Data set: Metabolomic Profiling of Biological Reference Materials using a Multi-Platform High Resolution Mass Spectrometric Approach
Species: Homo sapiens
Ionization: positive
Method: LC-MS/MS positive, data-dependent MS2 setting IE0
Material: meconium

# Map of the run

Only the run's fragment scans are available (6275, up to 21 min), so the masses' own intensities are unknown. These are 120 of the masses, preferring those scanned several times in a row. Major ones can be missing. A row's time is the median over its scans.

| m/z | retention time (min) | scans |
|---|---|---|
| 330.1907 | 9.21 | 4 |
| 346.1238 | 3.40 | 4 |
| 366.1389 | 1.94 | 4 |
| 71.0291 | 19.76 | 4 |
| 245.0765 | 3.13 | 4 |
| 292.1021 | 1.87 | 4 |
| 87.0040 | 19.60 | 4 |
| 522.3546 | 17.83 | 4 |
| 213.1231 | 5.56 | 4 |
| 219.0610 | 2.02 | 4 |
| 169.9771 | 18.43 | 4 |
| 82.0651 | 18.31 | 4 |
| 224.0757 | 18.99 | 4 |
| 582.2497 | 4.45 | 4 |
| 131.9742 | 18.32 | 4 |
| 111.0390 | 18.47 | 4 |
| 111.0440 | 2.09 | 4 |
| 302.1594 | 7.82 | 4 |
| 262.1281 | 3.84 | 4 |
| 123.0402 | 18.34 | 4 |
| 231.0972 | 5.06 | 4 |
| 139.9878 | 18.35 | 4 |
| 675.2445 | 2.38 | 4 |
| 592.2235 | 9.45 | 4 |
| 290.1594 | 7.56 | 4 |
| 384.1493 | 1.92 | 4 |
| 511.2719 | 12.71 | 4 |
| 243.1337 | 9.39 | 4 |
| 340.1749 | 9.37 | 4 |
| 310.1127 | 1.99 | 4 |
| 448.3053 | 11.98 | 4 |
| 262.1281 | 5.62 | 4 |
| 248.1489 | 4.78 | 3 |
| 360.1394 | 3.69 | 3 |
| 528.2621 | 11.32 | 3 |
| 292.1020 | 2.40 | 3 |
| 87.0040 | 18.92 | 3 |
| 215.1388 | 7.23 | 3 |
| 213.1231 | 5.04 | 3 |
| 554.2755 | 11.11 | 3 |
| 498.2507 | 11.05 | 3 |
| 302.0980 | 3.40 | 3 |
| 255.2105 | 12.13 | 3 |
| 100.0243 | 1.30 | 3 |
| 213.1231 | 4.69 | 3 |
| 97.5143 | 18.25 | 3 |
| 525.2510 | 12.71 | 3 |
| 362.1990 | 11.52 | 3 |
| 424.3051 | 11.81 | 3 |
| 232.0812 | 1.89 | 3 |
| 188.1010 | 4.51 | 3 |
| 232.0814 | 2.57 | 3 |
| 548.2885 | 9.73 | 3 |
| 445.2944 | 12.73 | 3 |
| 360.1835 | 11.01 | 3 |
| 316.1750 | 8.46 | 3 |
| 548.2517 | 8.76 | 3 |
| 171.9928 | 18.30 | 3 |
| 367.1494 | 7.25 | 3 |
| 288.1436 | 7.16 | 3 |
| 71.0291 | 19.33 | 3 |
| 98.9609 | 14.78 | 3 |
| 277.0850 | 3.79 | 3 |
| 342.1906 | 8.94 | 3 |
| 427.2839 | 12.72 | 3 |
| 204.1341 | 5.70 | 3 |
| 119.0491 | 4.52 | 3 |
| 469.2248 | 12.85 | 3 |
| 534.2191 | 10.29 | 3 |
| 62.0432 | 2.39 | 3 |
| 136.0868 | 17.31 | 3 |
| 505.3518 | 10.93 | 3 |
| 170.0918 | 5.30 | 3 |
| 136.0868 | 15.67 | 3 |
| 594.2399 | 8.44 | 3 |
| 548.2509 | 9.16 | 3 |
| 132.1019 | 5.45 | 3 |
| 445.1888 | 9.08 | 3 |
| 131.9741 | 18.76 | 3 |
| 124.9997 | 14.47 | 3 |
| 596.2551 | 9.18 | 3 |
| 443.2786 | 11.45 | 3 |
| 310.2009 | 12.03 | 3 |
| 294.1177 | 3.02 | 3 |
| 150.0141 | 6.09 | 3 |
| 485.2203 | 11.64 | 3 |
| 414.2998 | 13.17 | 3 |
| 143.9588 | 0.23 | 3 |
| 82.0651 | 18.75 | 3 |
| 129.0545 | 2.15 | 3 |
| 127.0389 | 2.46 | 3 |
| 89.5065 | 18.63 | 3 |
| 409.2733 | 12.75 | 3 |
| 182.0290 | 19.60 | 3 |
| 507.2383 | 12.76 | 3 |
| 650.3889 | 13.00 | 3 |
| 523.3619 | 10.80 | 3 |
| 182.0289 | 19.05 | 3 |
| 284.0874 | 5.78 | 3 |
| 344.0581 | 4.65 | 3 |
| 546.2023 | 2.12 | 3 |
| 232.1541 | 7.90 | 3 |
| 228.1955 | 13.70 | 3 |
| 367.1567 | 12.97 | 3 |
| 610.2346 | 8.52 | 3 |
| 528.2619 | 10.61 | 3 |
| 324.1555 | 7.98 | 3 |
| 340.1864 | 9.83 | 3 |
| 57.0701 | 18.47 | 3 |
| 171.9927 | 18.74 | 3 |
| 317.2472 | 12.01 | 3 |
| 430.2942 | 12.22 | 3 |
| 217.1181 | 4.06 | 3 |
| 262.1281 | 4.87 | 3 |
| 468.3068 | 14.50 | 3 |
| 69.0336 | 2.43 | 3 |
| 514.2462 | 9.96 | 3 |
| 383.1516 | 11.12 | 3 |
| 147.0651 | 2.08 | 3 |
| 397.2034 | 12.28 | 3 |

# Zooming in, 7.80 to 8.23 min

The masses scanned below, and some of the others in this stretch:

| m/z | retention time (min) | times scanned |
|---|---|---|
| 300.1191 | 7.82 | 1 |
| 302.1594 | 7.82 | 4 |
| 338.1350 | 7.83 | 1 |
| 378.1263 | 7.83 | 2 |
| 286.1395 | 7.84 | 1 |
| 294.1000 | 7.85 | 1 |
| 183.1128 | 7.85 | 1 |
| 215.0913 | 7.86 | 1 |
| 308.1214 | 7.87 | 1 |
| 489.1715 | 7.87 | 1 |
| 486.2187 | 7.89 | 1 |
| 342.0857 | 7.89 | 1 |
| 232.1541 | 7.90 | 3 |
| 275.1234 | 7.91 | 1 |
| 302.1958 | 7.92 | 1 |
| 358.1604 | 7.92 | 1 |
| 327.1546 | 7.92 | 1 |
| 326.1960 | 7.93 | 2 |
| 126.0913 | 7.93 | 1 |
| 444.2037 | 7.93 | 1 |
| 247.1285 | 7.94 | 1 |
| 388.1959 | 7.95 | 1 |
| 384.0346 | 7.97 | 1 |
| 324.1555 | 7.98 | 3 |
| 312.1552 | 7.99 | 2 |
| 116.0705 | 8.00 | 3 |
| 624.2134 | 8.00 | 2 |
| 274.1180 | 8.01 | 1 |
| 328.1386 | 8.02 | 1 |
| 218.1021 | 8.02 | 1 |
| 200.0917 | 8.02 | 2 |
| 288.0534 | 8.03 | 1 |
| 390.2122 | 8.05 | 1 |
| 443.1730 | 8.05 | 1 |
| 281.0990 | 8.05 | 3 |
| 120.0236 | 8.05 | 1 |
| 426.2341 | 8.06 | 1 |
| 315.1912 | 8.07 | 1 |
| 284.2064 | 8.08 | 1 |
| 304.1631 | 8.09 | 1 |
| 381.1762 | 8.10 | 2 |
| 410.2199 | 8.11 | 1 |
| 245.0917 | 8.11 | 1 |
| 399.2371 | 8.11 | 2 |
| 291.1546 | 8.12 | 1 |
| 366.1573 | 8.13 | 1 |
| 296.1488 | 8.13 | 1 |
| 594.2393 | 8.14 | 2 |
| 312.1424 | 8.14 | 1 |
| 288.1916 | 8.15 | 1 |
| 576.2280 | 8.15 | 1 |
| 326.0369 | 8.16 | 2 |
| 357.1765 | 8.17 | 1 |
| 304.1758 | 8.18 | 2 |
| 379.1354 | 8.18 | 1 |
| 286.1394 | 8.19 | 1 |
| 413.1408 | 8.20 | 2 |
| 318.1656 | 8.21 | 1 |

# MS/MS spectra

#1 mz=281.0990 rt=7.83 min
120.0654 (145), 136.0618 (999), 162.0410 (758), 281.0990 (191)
Tentatively 3-hydroxy-2-(7H-purin-6-ylcarbamoylamino)butanoic acid, CC(O)C(NC(=O)Nc1ncnc2nc[nH]c12)C(=O)O (C10H12N6O4, [M+H]+). Confidence 0.66.
Candidates for C10H12N6O4 [M+H]+, with the chance of each: 3-hydroxy-2-(7H-purin-6-ylcarbamoylamino)butanoic acid, CC(O)C(NC(=O)Nc1ncnc2nc[nH]c12)C(=O)O: 0.66 | other: 0.34
Annotated peaks: m/z 120.0654 C4H10NO3+ (loss of C6H3N5O) | m/z 136.0618 C5H6N5+ (loss of C5H7NO4) | m/z 162.0410 C6H4N5O+ (loss of C4H9NO3) | m/z 281.0990 C10H13N6O4+ (precursor)

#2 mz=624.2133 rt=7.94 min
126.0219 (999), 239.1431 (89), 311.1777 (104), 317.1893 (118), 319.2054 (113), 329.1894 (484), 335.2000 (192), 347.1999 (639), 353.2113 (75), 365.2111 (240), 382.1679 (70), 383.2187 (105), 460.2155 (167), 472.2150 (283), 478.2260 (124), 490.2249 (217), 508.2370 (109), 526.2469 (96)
Likely formula C26H41NO12S2 ([M+H]+, ion C26H42NO12S2+). Confidence 0.81. Likely class: Steroids and steroid derivatives.
Annotated peaks: m/z 126.0219 C2H8NO3S+ | m/z 239.1431 C17H19O+ | m/z 317.1893 C23H25O+ | m/z 319.2054 C23H27O+ | m/z 329.1894 C24H25O+ | m/z 335.2000 C23H27O2+ | m/z 347.1999 C24H27O2+ | m/z 353.2113 C23H29O3+ | m/z 365.2111 C24H29O3+ | m/z 382.1679 C19H28NO5S+ | m/z 460.2155 C25H34NO5S+ | m/z 478.2260 C25H36NO6S+ | m/z 508.2370 C22H38NO12+ (loss of C4H4S2) | m/z 526.2469 C26H40NO8S+ (loss of H2O4S)

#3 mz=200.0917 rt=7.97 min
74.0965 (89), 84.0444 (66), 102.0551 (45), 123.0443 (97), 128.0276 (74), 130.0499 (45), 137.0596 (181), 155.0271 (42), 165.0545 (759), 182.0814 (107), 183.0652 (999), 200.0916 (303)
The ion is C9H14NO4+. Confidence 0.99.
Annotated peaks: m/z 84.0444 C4H6NO+ (loss of C5H8O3) | m/z 102.0551 C4H8NO2+ (loss of C5H6O2) | m/z 123.0443 C7H7O2+ (loss of C2H7NO2) | m/z 130.0499 C5H8NO3+ (loss of C4H6O) | m/z 137.0596 C8H9O2+ (loss of CH5NO2) | m/z 165.0545 C9H9O3+ (loss of H2O + NH3) | m/z 182.0814 C9H12NO3+ (loss of H2O) | m/z 183.0652 C9H11O4+ (loss of NH3) | m/z 200.0916 C9H14NO4+ (precursor)

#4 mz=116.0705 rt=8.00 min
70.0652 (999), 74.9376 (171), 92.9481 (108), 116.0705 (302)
[M+H]+ of C5H9NO2; probably Proline, O=C(O)C1CCCN1 or a near isomer. Confidence 0.87.
Candidates for C5H9NO2 [M+H]+, with the chance of each: Proline, O=C(O)C1CCCN1: 0.48 | other: 0.52
Annotated peaks: m/z 70.0652 C4H8N+ (loss of CH2O2) | m/z 116.0705 C5H10NO2+ (precursor)

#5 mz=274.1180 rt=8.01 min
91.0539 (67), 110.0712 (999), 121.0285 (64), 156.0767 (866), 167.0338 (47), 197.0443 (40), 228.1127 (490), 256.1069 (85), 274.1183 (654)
[M+H]+ of C14H15N3O3; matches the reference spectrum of O=C(Cc1ccccc1)NC(Cc1cnc[nH]1)C(=O)O.
Annotated peaks: m/z 91.0539 C7H7+ benzyl/tropylium | m/z 110.0712 C5H8N3+ histidine immonium | m/z 156.0767 C6H10N3O2+ (piece *NC(Cc1cnc[nH]1)C(=O)O) | m/z 228.1127 C13H14N3O+ (loss of CH2O2) | m/z 256.1069 C14H14N3O2+ (loss of H2O) | m/z 274.1183 C14H16N3O3+ (precursor)

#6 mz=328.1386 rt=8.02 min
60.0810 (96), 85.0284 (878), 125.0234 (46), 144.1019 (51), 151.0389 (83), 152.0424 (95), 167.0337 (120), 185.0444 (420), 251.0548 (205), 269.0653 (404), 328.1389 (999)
Likely formula C15H21NO7 ([M+H]+, ion C15H22NO7+). Confidence 0.82.
Candidates for C15H21NO7 [M+H]+, with the chance of each: C[N+](C)(C)CC(CC(=O)[O-])OC(=O)CCc1ccc(C(=O)O)o1 (in silico): 0.15 | C[N+](C)(C)CC(CC(=O)[O-])OC(=O)CCc1c(O)occc1=O (in silico): 0.04 | other: 0.81
Annotated peaks: m/z 60.0810 C3H10N+ | m/z 85.0284 C4H5O2+ | m/z 125.0234 C6H5O3+ | m/z 144.1019 C7H14NO2+ (loss of C8H8O5) | m/z 151.0389 C8H7O3+ (loss of C7H15NO4) | m/z 167.0337 C8H7O4+ (loss of C7H15NO3) | m/z 185.0444 C8H9O5+ (loss of C7H13NO2) | m/z 251.0548 C12H11O6+ | m/z 269.0653 C12H13O7+ (loss of C3H9N) | m/z 328.1389 C15H22NO7+ (precursor)

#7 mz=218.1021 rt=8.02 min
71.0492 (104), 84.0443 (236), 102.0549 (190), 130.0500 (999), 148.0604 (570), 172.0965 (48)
Likely formula C9H15NO5 ([M+H]+, ion C9H16NO5+). Confidence 0.99. Likely class: Carboxylic acids and derivatives.
Candidates for C9H15NO5 [M+H]+, with the chance of each: 2-(butanoylamino)pentanedioic acid, CCCC(=O)NC(CCC(=O)O)C(=O)O: 0.44 | other: 0.56
Annotated peaks: m/z 71.0492 C4H7O+ (loss of C5H9NO4) | m/z 84.0443 C4H6NO+ (loss of C5H10O4) | m/z 102.0549 C4H8NO2+ (loss of C5H8O3) | m/z 130.0500 C5H8NO3+ (loss of C4H8O2) | m/z 148.0604 C5H10NO4+ (loss of C4H6O) | m/z 172.0965 C8H14NO3+ (loss of CH2O2)

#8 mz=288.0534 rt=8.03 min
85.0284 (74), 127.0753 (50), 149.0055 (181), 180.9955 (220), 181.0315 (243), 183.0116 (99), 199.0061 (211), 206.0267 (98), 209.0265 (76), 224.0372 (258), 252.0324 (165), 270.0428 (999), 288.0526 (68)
Likely formula C11H13NO6S ([M+H]+, ion C11H14NO6S+). Confidence 0.98.
Annotated peaks: m/z 85.0284 C4H5O2+ | m/z 127.0753 C7H11O2+ (loss of C4H3NO4S) | m/z 149.0055 C8H5OS+ (loss of C3H9NO5) | m/z 180.9955 C8H5O3S+ (loss of C3H9NO3) | m/z 181.0315 C9H9O2S+ (loss of C2H5NO4) | m/z 183.0116 C8H7O3S+ (loss of C3H7NO3) | m/z 199.0061 C8H7O4S+ (loss of C3H7NO2) | m/z 206.0267 C10H8NO2S+ | m/z 209.0265 C10H9O3S+ (loss of CH5NO3) | m/z 224.0372 C10H10NO3S+ (loss of CH2O2 + H2O) | m/z 252.0324 C11H10NO4S+ (loss of 2 H2O) | m/z 270.0428 C11H12NO5S+ (loss of H2O) | m/z 288.0526 C11H14NO6S+ (precursor)

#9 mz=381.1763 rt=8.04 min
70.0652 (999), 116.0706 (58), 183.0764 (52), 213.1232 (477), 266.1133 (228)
Likely formula C17H24N4O6 ([M+H]+, ion C17H25N4O6+). Confidence 0.99.
Candidates for C17H24N4O6 [M+H]+, with the chance of each: O=C1CCC(C(=O)NCC(=O)N2CCCC2C(=O)N2CCCC2C(=O)O)N1 (in silico): 0.20 | other: 0.80
Annotated peaks: m/z 70.0652 C4H8N+ | m/z 116.0706 C5H10NO2+ | m/z 183.0764 C8H11N2O3+ (loss of C9H14N2O3) | m/z 213.1232 C10H17N2O3+ (loss of C7H8N2O3) | m/z 266.1133 C12H16N3O4+ (loss of C5H9NO2)

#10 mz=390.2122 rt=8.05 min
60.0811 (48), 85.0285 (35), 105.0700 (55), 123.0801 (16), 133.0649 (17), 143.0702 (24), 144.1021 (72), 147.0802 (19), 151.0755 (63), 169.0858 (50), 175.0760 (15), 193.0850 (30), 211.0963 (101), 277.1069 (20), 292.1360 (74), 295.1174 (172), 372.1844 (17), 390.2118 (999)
By mass alone: 144.1021 C7H14NO2+, 143.0702 C7H11O3+, 123.0801 C8H11O+, 105.0700 C8H9+, 85.0285 C4H5O2+, 60.0811 C3H10N+. Possible markers: 85.0285 (the acylcarnitine marker). No formula scored well. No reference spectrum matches.

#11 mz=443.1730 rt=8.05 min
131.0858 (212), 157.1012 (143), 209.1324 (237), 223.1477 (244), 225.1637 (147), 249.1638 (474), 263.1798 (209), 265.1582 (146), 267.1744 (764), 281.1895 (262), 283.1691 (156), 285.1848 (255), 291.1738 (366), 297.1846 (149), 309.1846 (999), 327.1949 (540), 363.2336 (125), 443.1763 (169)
Ion formula probably C21H31O8S+. A better scan would help confirm this. Confidence 0.73.
Annotated peaks: m/z 131.0858 C10H11+ | m/z 157.1012 C12H13+ | m/z 209.1324 C16H17+ | m/z 223.1477 C17H19+ | m/z 225.1637 C17H21+ | m/z 249.1638 C19H21+ | m/z 263.1798 C20H23+ | m/z 265.1582 C19H21O+ | m/z 267.1744 C19H23O+ | m/z 281.1895 C20H25O+ | m/z 283.1691 C19H23O2+ | m/z 285.1848 C19H25O2+ (loss of C2H6O6S) | m/z 297.1846 C20H25O2+ | m/z 443.1763 C21H31O8S+ (precursor)

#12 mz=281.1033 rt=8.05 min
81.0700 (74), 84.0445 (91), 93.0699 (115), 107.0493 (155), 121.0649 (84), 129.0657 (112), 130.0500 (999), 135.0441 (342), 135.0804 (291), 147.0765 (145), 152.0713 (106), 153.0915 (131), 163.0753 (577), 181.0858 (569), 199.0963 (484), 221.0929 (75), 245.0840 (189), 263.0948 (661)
By mass alone: 153.0915 C9H13O2+, 135.0804 C9H11O+, 129.0657 C5H9N2O2+, 121.0649 C8H9O+, 107.0493 C7H7O+, 93.0699 C7H9+, 84.0445 C4H6NO+, 81.0700 C6H9+. No formula scored well. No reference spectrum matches.

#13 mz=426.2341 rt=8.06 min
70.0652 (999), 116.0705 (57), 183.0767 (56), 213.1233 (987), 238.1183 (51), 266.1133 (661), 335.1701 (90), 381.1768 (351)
Likely formula C19H31N5O6 ([M+H]+, ion C19H32N5O6+). Confidence 0.73.
Annotated peaks: m/z 70.0652 C4H8N+ | m/z 116.0705 C5H10NO2+ | m/z 183.0767 C8H11N2O3+ | m/z 213.1233 C10H17N2O3+ | m/z 238.1183 C11H16N3O3+ (loss of C8H16N2O3) | m/z 266.1133 C12H16N3O4+ (loss of C7H16N2O2) | m/z 335.1701 C16H23N4O4+ (loss of C3H9NO2) | m/z 381.1768 C17H25N4O6+ (loss of C2H7N)

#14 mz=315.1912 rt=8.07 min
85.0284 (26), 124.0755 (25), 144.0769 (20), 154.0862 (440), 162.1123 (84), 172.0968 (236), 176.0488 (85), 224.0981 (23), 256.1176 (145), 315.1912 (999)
The ion is C15H27N2O5+. Confidence 0.94.
Annotated peaks: m/z 85.0284 C4H5O2+ | m/z 124.0755 C7H10NO+ (loss of C8H17NO4) | m/z 154.0862 C8H12NO2+ (loss of C7H15NO3) | m/z 162.1123 C7H16NO3+ (loss of C8H11NO2) | m/z 172.0968 C8H14NO3+ (loss of C7H13NO2) | m/z 256.1176 C12H18NO5+ (loss of C3H9N) | m/z 315.1912 C15H27N2O5+ (precursor)

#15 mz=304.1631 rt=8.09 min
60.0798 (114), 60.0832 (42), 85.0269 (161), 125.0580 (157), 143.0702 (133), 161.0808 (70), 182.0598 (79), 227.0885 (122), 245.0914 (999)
By mass alone: 143.0702 C7H11O3+. No formula scored well. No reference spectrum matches.

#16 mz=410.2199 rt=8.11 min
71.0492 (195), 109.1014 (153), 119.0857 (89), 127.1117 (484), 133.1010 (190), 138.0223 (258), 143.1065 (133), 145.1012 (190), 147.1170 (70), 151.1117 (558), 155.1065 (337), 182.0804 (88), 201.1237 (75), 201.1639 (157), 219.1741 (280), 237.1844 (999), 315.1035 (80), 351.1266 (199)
By mass alone: 155.1065 C9H15O2+, 151.1117 C10H15O+, 147.1170 C11H15+, 145.1012 C11H13+, 143.1065 C8H15O2+, 133.1010 C10H13+, 127.1117 C8H15O+, 119.0857 C9H11+, 109.1014 C8H13+, 71.0492 C4H7O+. Formula candidates: C18H36NO7S+ 0.35. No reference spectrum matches.

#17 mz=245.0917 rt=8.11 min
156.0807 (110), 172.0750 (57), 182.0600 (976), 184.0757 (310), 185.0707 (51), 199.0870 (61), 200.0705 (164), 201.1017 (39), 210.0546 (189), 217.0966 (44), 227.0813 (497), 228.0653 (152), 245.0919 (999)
Formula only (level 4): ion C13H13N2O3+; adduct uncertain.
Annotated peaks: m/z 156.0807 C11H10N+ (loss of C2H3NO3) | m/z 172.0750 C11H10NO+ (loss of C2H3NO2) | m/z 182.0600 C12H8NO+ (loss of CH5NO2) | m/z 184.0757 C12H10NO+ (loss of CH3NO2) | m/z 185.0707 C11H9N2O+ (loss of C2H4O2) | m/z 199.0870 C12H11N2O+ (loss of CH2O2) | m/z 200.0705 C12H10NO2+ (loss of CH3NO) | m/z 201.1017 C12H13N2O+ (loss of CO2) | m/z 210.0546 C13H8NO2+ (loss of H2O + NH3) | m/z 217.0966 C12H13N2O2+ (loss of CO) | m/z 227.0813 C13H11N2O2+ (loss of H2O) | m/z 228.0653 C13H10NO3+ (loss of NH3) | m/z 245.0919 C13H13N2O3+ (precursor)

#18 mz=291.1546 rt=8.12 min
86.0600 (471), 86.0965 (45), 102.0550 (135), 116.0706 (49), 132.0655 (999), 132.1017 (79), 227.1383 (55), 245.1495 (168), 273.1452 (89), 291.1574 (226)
Likely formula C12H22N2O6 ([M+H]+, ion C12H23N2O6+). Confidence 0.99.
Candidates for C12H22N2O6 [M+H]+, with the chance of each: CCC(C)C(NC(=O)CNC(C(=O)O)C(C)O)C(=O)O (in silico): 0.07 | CC(C)CC(NC(=O)CNC(C(=O)O)C(C)O)C(=O)O (in silico): 0.06 | other: 0.87
Annotated peaks: m/z 86.0600 C4H8NO+ | m/z 86.0965 C5H12N+ | m/z 102.0550 C4H8NO2+ (loss of C8H15NO4) | m/z 116.0706 C5H10NO2+ (loss of C7H13NO4) | m/z 132.0655 C5H10NO3+ (loss of C7H13NO3) | m/z 132.1017 C6H14NO2+ (loss of C6H9NO4) | m/z 227.1383 C11H19N2O3+ (loss of CH2O2 + H2O) | m/z 245.1495 C11H21N2O4+ (loss of CH2O2) | m/z 273.1452 C12H21N2O5+ (loss of H2O) | m/z 291.1574 C12H23N2O6+ (precursor)

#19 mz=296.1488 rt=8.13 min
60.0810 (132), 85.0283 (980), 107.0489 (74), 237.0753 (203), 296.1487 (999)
The ion is C15H22NO5+. Confidence 1.00.
Annotated peaks: m/z 60.0810 C3H10N+ | m/z 85.0283 C4H5O2+ | m/z 107.0489 C7H7O+ (loss of C8H15NO4) | m/z 237.0753 C12H13O5+ (loss of C3H9N) | m/z 296.1487 C15H22NO5+ (precursor)

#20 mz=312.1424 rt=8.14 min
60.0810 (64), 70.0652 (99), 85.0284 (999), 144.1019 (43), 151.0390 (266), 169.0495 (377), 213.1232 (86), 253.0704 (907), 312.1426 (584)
Ion formula probably C15H22NO6+. Confidence 0.71.
Annotated peaks: m/z 60.0810 C3H10N+ | m/z 70.0652 C4H8N+ | m/z 85.0284 C4H5O2+ | m/z 144.1019 C7H14NO2+ (loss of C8H8O4) | m/z 151.0390 C8H7O3+ (loss of C7H15NO3) | m/z 169.0495 C8H9O4+ (loss of C7H13NO2) | m/z 253.0704 C12H13O6+ (loss of C3H9N) | m/z 312.1426 C15H22NO6+ (precursor)

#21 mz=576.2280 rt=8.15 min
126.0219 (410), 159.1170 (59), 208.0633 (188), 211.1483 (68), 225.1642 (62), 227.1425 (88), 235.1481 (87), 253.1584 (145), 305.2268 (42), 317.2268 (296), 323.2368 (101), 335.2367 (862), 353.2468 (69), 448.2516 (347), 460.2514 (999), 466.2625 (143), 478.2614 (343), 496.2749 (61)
Ion formula probably C26H42NO9S2+. Confidence 0.50.
Annotated peaks: m/z 126.0219 C2H8NO3S+ | m/z 159.1170 C12H15+ | m/z 208.0633 C7H14NO4S+ | m/z 211.1483 C16H19+ | m/z 225.1642 C17H21+ | m/z 227.1425 C16H19O+ | m/z 235.1481 C18H19+ | m/z 253.1584 C18H21O+ | m/z 305.2268 C23H29+ | m/z 317.2268 C24H29+ | m/z 323.2368 C23H31O+ | m/z 335.2367 C24H31O+ | m/z 353.2468 C24H33O2+ | m/z 448.2516 C25H38NO4S+ (loss of CH4O5S) | m/z 466.2625 C25H40NO5S+ (loss of CH2O4S) | m/z 478.2614 C26H40NO5S+ (loss of H2O4S)

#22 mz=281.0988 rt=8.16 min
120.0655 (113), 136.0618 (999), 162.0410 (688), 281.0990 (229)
Tentatively 3-hydroxy-2-(7H-purin-6-ylcarbamoylamino)butanoic acid, CC(O)C(NC(=O)Nc1ncnc2nc[nH]c12)C(=O)O (C10H12N6O4, [M+H]+). Confidence 0.66.
Candidates for C10H12N6O4 [M+H]+, with the chance of each: 3-hydroxy-2-(7H-purin-6-ylcarbamoylamino)butanoic acid, CC(O)C(NC(=O)Nc1ncnc2nc[nH]c12)C(=O)O: 0.66 | other: 0.34
Annotated peaks: m/z 120.0655 C4H10NO3+ (loss of C6H3N5O) | m/z 136.0618 C5H6N5+ (loss of C5H7NO4) | m/z 162.0410 C6H4N5O+ (loss of C4H9NO3) | m/z 281.0990 C10H13N6O4+ (precursor)

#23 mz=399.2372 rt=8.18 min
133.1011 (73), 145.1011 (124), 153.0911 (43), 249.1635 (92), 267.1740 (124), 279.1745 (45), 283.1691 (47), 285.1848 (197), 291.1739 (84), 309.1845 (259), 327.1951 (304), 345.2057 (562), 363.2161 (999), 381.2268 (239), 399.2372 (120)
The ion is C21H35O7+. Confidence 1.00.
Annotated peaks: m/z 133.1011 C10H13+ | m/z 145.1011 C11H13+ | m/z 153.0911 C9H13O2+ | m/z 249.1635 C19H21+ | m/z 267.1740 C19H23O+ | m/z 279.1745 C20H23O+ | m/z 283.1691 C19H23O2+ | m/z 285.1848 C19H25O2+ | m/z 309.1845 C21H25O2+ | m/z 327.1951 C21H27O3+ | m/z 345.2057 C21H29O4+ (loss of 3 H2O) | m/z 363.2161 C21H31O5+ (loss of 2 H2O) | m/z 381.2268 C21H33O6+ (loss of H2O) | m/z 399.2372 C21H35O7+ (precursor)

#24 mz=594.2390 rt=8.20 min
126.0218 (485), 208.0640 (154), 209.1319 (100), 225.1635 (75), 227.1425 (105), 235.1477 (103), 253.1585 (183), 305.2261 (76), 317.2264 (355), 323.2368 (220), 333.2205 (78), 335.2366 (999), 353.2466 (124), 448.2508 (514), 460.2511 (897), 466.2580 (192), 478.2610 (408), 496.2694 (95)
Likely formula C26H43NO10S2 ([M+H]+, ion C26H44NO10S2+). Confidence 0.78.
Annotated peaks: m/z 126.0218 C2H8NO3S+ | m/z 208.0640 C7H14NO4S+ | m/z 209.1319 C16H17+ | m/z 225.1635 C17H21+ | m/z 227.1425 C16H19O+ | m/z 235.1477 C18H19+ | m/z 253.1585 C18H21O+ | m/z 305.2261 C23H29+ | m/z 317.2264 C24H29+ | m/z 323.2368 C23H31O+ | m/z 333.2205 C24H29O+ | m/z 335.2366 C24H31O+ | m/z 353.2466 C24H33O2+ | m/z 448.2508 C25H38NO4S+

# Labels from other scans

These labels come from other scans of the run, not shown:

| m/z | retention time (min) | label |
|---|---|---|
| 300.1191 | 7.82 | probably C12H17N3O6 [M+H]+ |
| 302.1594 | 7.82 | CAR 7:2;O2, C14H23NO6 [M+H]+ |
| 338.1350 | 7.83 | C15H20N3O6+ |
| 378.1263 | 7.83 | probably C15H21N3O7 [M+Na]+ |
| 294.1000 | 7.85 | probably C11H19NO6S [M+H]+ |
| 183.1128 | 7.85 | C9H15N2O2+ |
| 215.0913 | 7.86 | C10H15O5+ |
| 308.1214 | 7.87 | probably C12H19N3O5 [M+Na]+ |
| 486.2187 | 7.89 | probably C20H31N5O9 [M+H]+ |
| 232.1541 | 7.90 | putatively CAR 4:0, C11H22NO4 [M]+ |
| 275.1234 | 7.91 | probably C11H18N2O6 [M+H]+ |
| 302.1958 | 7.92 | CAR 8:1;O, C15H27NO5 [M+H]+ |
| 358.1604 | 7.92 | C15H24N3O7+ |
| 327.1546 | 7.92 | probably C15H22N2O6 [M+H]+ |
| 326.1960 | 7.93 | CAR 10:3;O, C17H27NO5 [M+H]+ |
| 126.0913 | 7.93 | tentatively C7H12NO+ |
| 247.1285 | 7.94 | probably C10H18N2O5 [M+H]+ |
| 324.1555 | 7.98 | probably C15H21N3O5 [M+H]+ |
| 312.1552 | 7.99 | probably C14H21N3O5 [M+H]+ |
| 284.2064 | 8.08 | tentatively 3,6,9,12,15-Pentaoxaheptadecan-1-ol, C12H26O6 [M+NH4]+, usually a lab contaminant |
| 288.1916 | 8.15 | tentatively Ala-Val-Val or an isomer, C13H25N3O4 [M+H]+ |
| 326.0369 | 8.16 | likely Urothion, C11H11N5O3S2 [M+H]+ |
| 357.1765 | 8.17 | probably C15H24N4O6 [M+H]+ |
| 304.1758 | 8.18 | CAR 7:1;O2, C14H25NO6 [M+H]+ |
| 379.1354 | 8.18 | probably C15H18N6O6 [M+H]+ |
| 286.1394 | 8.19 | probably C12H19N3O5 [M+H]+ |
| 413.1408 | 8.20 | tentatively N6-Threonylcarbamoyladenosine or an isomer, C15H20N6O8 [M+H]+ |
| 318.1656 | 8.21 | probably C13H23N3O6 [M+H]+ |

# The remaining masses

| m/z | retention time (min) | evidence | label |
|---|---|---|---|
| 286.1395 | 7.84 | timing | probably [M+H]+ of the molecule that gives 308.1214 (C12H19N3O5) |
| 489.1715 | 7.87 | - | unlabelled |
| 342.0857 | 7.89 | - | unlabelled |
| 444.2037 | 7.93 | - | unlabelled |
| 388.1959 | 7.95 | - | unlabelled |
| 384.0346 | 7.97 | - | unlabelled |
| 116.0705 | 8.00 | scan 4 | likely Proline or an isomer, C5H9NO2 [M+H]+ |
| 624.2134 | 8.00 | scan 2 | probably C26H41NO12S2 [M+H]+ |
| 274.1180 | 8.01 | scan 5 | putatively O=C(Cc1ccccc1)NC(Cc1cnc[nH]1)C(=O)O, C14H15N3O3 [M+H]+ |
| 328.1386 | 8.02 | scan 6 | probably C15H21NO7 [M+H]+ |
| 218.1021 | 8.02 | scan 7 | probably C9H15NO5 [M+H]+ |
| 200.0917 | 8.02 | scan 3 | C9H14NO4+ |
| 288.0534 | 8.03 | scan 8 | probably C11H13NO6S [M+H]+ |
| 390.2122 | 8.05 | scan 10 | unlabelled |
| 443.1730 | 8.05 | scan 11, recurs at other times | tentatively C21H31O8S+ (perhaps background, or a peak's tail) |
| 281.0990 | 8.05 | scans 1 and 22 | tentatively 3-hydroxy-2-(7H-purin-6-ylcarbamoylamino)butanoic acid, C10H12N6O4 [M+H]+ |
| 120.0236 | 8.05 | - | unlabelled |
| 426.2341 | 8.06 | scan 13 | probably C19H31N5O6 [M+H]+ |
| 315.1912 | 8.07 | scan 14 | C15H27N2O5+ |
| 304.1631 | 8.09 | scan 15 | unlabelled |
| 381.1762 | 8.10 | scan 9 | probably C17H24N4O6 [M+H]+ |
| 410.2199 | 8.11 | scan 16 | unlabelled |
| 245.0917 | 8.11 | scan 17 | C13H13N2O3+ |
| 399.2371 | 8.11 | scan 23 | C21H35O7+ |
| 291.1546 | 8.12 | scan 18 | probably C12H22N2O6 [M+H]+ |
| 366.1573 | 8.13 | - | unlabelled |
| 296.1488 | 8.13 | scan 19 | C15H22NO5+ |
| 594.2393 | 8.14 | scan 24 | probably C26H43NO10S2 [M+H]+ |
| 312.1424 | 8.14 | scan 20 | tentatively C15H22NO6+ |
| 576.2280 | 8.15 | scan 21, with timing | probably [M+H-H2O]+ of the molecule that gives 594.2393 (C26H43NO10S2) |

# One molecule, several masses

- At 7.87 min, 2 masses probably come from one molecule, C12H19N3O5: 308.1214 [M+Na]+ and 286.1395 [M+H]+.
- At 8.14 min, 2 masses probably come from one molecule, C26H43NO10S2: 594.2393 [M+H]+ and 576.2280 [M+H-H2O]+.